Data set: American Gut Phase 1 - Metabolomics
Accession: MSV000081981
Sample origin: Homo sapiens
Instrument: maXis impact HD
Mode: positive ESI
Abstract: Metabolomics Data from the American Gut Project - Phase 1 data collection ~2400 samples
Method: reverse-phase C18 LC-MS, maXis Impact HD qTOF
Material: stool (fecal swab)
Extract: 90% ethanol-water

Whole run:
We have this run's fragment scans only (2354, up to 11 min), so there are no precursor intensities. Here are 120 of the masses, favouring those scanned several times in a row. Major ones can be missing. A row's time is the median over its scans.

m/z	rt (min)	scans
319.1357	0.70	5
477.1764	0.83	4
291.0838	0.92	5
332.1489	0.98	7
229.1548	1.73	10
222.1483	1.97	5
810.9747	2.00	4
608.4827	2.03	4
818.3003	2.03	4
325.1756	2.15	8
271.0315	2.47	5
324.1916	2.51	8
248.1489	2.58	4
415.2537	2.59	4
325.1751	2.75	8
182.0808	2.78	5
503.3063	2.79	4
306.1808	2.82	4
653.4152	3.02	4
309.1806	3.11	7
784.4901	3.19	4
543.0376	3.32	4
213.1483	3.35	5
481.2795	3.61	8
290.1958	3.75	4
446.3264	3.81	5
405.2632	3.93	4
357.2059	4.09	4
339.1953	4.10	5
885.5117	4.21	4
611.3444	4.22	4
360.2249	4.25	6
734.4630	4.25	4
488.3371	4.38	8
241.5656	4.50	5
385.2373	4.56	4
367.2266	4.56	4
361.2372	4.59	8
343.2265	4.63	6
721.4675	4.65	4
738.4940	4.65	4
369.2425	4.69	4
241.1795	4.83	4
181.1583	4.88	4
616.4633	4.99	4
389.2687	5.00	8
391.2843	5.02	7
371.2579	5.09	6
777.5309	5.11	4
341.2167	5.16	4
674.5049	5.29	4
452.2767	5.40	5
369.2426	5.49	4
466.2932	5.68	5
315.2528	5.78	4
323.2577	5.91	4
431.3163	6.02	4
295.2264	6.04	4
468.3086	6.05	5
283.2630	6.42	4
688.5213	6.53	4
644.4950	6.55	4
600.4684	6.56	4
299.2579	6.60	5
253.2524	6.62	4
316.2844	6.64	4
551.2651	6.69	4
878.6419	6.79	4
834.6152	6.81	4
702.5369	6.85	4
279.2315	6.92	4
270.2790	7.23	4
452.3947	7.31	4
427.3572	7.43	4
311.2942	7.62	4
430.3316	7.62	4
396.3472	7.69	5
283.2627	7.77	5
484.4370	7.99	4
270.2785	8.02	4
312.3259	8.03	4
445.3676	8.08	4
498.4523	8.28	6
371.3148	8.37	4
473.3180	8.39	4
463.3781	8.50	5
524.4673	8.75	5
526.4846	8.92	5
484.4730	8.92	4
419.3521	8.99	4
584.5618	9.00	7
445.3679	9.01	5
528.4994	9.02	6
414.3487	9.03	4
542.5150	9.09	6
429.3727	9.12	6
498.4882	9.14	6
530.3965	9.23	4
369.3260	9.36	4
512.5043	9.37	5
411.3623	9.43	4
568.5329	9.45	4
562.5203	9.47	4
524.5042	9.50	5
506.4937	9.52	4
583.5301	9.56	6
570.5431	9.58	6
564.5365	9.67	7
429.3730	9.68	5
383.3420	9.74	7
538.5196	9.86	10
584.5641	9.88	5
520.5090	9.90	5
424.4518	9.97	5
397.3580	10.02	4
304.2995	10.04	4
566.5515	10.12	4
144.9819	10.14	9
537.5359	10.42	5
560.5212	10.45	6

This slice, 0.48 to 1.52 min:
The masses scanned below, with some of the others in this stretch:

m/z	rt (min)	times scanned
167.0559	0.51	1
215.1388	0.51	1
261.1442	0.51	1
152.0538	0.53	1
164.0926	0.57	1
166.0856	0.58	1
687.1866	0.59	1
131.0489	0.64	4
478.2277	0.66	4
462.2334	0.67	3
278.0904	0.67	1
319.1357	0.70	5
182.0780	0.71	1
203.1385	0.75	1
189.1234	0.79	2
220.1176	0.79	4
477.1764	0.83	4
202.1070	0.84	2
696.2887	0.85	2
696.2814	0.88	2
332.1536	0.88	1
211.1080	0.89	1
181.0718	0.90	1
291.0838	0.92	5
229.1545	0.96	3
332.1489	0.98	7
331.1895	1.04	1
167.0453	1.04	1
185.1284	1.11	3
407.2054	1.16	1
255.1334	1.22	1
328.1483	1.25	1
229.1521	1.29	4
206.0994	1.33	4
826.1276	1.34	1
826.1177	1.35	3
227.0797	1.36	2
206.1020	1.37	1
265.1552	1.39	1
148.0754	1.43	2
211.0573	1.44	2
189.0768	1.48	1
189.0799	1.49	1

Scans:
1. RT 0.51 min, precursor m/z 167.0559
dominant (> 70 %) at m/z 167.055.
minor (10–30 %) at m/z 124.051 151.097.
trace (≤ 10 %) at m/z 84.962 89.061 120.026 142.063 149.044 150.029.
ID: Likely formula C6H6N4O2 ([M+H]+, ion C6H7N4O2+).
Annotated peaks:
  167.055: C6H7N4O2+ (precursor)
  150.029: C6H4N3O2+
  124.051: C5H6N3O+
Structure candidates for C6H6N4O2 [M+H]+, most likely first:
  7-methylxanthine, Cn1cnc2nc(O)nc(O)c21 (15%)
  9-Methylxanthine, Cn1cnc2c(=O)[nH]c(=O)[nH]c21 (6%)
  3-Methylxanthine, Cn1c(=O)[nH]c(=O)c2[nH]cnc21 (5%)
  5-amino-3-methylimidazo[4,5-d][1,3]oxazin-7-one, Cn1cnc2c(=O)oc(N)nc21 (4%)
  none of these (70%)

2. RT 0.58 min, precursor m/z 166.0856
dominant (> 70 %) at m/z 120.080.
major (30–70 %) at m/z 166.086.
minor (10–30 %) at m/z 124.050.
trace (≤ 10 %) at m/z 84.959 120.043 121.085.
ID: C9H11NO2, seen as [M+H]+. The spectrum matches Phenylalanine, NC(Cc1ccccc1)C(=O)O (MSI level 2). No standard was run, so an isomer is possible.
Annotated peaks:
  166.086: C9H12NO2+ (precursor)
  120.080: C8H10N+

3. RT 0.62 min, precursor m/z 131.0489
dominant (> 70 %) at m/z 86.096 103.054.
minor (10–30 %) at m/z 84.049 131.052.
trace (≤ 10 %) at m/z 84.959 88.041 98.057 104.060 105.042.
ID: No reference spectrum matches. Formula: undetermined. Losses from the precursor: CO to 103.054. Small ions: 103.054 C8H7+.

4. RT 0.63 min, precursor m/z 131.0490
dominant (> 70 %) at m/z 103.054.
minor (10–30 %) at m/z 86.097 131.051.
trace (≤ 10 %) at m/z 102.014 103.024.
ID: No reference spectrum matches. Formula: undetermined. Losses from the precursor: CO to 103.054. Small ions: 103.054 C8H7+.

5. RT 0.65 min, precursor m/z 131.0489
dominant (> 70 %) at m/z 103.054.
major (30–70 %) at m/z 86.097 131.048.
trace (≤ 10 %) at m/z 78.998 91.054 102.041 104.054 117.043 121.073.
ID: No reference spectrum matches. Formula: undetermined. Losses from the precursor: CO to 103.054. Small ions: 103.054 C8H7+.

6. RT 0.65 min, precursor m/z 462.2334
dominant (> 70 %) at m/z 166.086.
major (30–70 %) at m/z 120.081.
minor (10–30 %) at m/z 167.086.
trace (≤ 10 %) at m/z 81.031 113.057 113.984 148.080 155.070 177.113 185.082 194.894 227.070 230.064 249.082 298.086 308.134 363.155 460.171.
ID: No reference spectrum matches. Formula: undetermined. Small ions: 167.086 C13H11+, 166.086 C9H12NO2+, 120.081 C8H10N+. Commonly read as 120.081 (phenylalanine immonium), though other structures fit.

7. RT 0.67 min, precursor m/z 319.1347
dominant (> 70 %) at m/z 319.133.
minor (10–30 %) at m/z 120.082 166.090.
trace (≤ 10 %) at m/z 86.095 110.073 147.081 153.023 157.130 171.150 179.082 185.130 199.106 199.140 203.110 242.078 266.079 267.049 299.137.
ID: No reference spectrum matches. Formula: undetermined.

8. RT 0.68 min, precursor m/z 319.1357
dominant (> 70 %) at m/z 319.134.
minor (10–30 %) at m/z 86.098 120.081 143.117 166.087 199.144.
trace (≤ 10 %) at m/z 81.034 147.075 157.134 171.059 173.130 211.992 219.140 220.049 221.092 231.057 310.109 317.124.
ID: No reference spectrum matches. Formula: undetermined. Small ions: 120.081 C8H10N+, 81.034 C5H5O+. Commonly read as 120.081 (phenylalanine immonium), though other structures fit.

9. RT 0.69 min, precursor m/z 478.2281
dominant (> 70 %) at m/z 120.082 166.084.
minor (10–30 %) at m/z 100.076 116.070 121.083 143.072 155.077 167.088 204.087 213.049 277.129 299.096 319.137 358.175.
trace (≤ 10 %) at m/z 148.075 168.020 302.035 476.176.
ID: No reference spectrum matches. Formula: undetermined. Small ions: 100.076 C5H10NO+.

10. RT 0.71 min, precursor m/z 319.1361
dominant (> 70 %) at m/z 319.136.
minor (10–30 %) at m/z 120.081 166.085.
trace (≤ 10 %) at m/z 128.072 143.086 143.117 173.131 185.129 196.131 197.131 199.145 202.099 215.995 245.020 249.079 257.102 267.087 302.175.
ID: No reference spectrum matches. Formula: undetermined. Small ions: 143.086 C11H11+, 120.081 C8H10N+. Commonly read as 120.081 (phenylalanine immonium), though other structures fit.

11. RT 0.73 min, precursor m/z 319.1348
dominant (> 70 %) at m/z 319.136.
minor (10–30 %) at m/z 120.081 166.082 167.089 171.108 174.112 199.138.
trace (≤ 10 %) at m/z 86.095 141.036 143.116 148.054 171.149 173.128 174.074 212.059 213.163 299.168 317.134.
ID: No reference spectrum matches. Formula: undetermined.

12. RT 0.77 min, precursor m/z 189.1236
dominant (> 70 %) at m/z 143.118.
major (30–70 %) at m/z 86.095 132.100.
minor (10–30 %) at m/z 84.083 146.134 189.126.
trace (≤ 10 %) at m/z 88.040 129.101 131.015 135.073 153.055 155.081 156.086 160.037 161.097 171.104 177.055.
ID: The ion is C8H17N2O3+. A better scan would help confirm this.

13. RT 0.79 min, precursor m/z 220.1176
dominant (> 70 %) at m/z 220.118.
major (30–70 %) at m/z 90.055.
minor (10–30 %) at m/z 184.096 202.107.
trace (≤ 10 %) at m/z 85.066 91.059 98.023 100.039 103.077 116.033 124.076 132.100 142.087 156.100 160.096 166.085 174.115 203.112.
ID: C9H17NO5, seen as [M+H]+. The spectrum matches pantothenic acid, OC(C(=O)NCCC(=O)O)C(C)(C)CO (MSI level 2). Compound class: Organooxygen compounds.
Annotated peaks:
  220.118: C9H18NO5+ (precursor)
  202.107: C9H16NO4+
  184.096: C9H14NO3+
  166.085: C9H12NO2+
  160.096: C7H14NO3+
  124.076: C7H10NO+
  100.039: C4H6NO2+
  98.023: C4H4NO2+
  90.055: C3H8NO2+

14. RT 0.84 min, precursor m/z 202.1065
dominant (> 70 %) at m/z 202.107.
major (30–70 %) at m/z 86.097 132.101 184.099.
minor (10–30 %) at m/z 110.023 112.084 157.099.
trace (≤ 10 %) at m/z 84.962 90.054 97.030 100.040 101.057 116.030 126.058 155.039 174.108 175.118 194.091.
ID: The ion is C9H16NO4+.

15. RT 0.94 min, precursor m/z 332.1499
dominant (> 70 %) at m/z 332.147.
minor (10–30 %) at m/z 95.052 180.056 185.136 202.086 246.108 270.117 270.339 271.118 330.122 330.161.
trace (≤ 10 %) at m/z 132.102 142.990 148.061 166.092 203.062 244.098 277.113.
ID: Tentative composition C18H22NO5+. A better scan would help confirm this.

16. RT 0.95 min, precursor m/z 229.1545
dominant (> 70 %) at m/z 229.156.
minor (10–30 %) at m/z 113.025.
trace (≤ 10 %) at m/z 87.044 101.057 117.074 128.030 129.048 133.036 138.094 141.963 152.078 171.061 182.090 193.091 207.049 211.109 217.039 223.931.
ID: The ion is C11H21N2O3+. A better scan would help confirm this.

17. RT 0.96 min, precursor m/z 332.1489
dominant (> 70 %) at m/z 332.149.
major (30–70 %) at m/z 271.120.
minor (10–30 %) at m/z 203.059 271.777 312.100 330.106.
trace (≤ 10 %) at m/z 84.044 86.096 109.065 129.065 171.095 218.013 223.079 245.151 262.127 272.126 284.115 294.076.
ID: Tentative composition C18H22NO5+.

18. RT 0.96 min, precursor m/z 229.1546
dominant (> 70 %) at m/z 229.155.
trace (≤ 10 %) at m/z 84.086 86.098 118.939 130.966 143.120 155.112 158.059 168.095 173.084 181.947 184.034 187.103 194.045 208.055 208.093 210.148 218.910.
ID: The ion is C11H21N2O3+. A better scan would help confirm this.

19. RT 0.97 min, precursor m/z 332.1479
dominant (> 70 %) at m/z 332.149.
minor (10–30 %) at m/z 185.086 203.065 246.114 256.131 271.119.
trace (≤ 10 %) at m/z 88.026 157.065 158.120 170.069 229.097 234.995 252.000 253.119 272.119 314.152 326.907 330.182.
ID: Tentative composition C18H22NO5+. A better scan would help confirm this.

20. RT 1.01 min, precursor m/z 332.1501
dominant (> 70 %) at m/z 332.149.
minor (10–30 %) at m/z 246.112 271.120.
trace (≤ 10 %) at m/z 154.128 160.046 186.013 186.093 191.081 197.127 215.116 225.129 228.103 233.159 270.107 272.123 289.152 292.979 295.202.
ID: Tentative composition C18H22NO5+. A better scan would help confirm this.

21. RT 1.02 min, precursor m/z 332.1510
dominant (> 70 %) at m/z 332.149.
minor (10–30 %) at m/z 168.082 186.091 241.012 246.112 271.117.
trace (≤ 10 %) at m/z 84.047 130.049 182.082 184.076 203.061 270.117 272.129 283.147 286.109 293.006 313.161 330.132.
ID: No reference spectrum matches. Formula: undetermined. Losses from the precursor: C2H6O to 286.109, C2H4O2 to 272.129.

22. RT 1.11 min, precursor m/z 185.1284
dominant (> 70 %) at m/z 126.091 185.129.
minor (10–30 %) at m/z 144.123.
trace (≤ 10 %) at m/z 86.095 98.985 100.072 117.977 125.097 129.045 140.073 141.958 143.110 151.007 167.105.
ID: Likely formula C9H16N2O2 ([M+H]+, ion C9H17N2O2+).
Annotated peaks:
  185.129: C9H17N2O2+ (precursor)
  126.091: C7H12NO+
Structure candidates for C9H16N2O2 [M+H]+, most likely first:
  N-[3-(2-oxopyrrolidin-1-yl)propyl]acetamide, CC(=O)NCCCN1CCCC1=O (42%)
  none of these (58%)

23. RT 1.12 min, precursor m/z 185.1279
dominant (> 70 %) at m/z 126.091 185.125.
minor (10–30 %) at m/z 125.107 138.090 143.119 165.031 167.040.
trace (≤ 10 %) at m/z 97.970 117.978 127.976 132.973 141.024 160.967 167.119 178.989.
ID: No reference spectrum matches. Formula: undetermined. Losses from the precursor: C2H4O2 to 125.107. Small ions: 125.107 C7H13N2+.

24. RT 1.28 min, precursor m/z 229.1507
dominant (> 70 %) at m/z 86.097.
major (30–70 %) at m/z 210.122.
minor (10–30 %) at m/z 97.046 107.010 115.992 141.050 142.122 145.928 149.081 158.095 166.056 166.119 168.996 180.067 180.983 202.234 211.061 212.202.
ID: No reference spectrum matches. Formula: undetermined. Small ions: 86.097 C5H12N+. Commonly read as 86.097 (leucine or isoleucine immonium), though other structures fit.

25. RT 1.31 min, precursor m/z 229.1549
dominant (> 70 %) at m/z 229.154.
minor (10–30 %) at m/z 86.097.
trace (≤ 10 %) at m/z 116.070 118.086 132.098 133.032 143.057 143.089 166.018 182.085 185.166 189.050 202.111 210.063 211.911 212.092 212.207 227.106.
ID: Likely formula C11H20N2O3 ([M+H]+, ion C11H21N2O3+).

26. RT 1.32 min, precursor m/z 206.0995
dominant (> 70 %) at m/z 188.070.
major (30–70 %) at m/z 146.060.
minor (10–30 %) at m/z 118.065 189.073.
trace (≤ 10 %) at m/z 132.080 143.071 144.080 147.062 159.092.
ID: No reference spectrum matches. Formula: undetermined. Small ions: 144.080 C10H10N+, 118.065 C8H8N+.

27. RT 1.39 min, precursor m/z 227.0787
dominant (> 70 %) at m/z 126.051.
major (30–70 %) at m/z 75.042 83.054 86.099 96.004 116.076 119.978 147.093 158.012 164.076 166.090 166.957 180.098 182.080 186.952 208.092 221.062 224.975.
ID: Tentative composition C8H16KN2O3+. Another ion of the same compound would help confirm this.

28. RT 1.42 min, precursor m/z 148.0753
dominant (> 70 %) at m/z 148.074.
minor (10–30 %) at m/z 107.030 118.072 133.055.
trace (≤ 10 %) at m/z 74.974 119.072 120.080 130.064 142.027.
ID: The ion is C9H10NO+.

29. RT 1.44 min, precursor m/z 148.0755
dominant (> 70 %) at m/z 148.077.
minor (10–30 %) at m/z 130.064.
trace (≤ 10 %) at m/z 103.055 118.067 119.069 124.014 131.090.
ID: The ion is C9H10NO+.

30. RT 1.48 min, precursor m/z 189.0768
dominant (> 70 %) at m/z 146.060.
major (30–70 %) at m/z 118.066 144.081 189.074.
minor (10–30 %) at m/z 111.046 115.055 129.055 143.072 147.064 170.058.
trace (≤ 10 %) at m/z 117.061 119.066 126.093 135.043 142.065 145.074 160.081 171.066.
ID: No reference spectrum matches. Formula: undetermined. Losses from the precursor: CH2O2 to 143.072, C2H4O2 to 129.055. Small ions: 144.081 C10H10N+, 142.065 C10H8N+, 129.055 C6H9O3+, 118.066 C8H8N+, 115.055 C9H7+.

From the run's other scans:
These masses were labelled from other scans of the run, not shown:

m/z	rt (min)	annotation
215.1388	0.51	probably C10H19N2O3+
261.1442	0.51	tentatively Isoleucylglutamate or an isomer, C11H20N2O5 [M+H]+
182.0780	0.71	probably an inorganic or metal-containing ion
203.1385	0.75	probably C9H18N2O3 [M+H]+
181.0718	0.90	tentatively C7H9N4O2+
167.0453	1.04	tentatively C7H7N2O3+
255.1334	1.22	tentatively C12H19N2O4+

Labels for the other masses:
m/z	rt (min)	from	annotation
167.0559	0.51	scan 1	probably C6H6N4O2 [M+H]+
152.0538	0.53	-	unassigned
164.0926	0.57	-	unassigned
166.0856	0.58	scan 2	putatively Phenylalanine, C9H11NO2 [M+H]+
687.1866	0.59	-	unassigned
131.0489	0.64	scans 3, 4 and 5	unassigned
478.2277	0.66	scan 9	unassigned
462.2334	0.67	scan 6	unassigned
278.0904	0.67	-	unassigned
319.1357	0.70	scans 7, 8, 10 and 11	unassigned
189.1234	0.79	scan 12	probably C8H17N2O3+
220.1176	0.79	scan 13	putatively pantothenic acid, C9H17NO5 [M+H]+
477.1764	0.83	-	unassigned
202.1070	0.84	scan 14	probably C9H16NO4+
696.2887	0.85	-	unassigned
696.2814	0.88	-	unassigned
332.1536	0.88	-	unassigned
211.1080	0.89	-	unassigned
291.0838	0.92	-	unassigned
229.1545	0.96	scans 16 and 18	probably C11H21N2O3+
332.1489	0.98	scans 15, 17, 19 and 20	tentatively C18H22NO5+
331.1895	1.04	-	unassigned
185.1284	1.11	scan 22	probably C9H16N2O2 [M+H]+
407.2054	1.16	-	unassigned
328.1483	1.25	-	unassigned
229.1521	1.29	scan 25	probably C11H20N2O3 [M+H]+
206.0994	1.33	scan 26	unassigned
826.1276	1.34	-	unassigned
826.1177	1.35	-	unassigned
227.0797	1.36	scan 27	tentatively C8H16KN2O3+
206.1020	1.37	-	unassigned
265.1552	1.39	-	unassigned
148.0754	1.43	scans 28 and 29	probably C9H10NO+
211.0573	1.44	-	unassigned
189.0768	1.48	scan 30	unassigned
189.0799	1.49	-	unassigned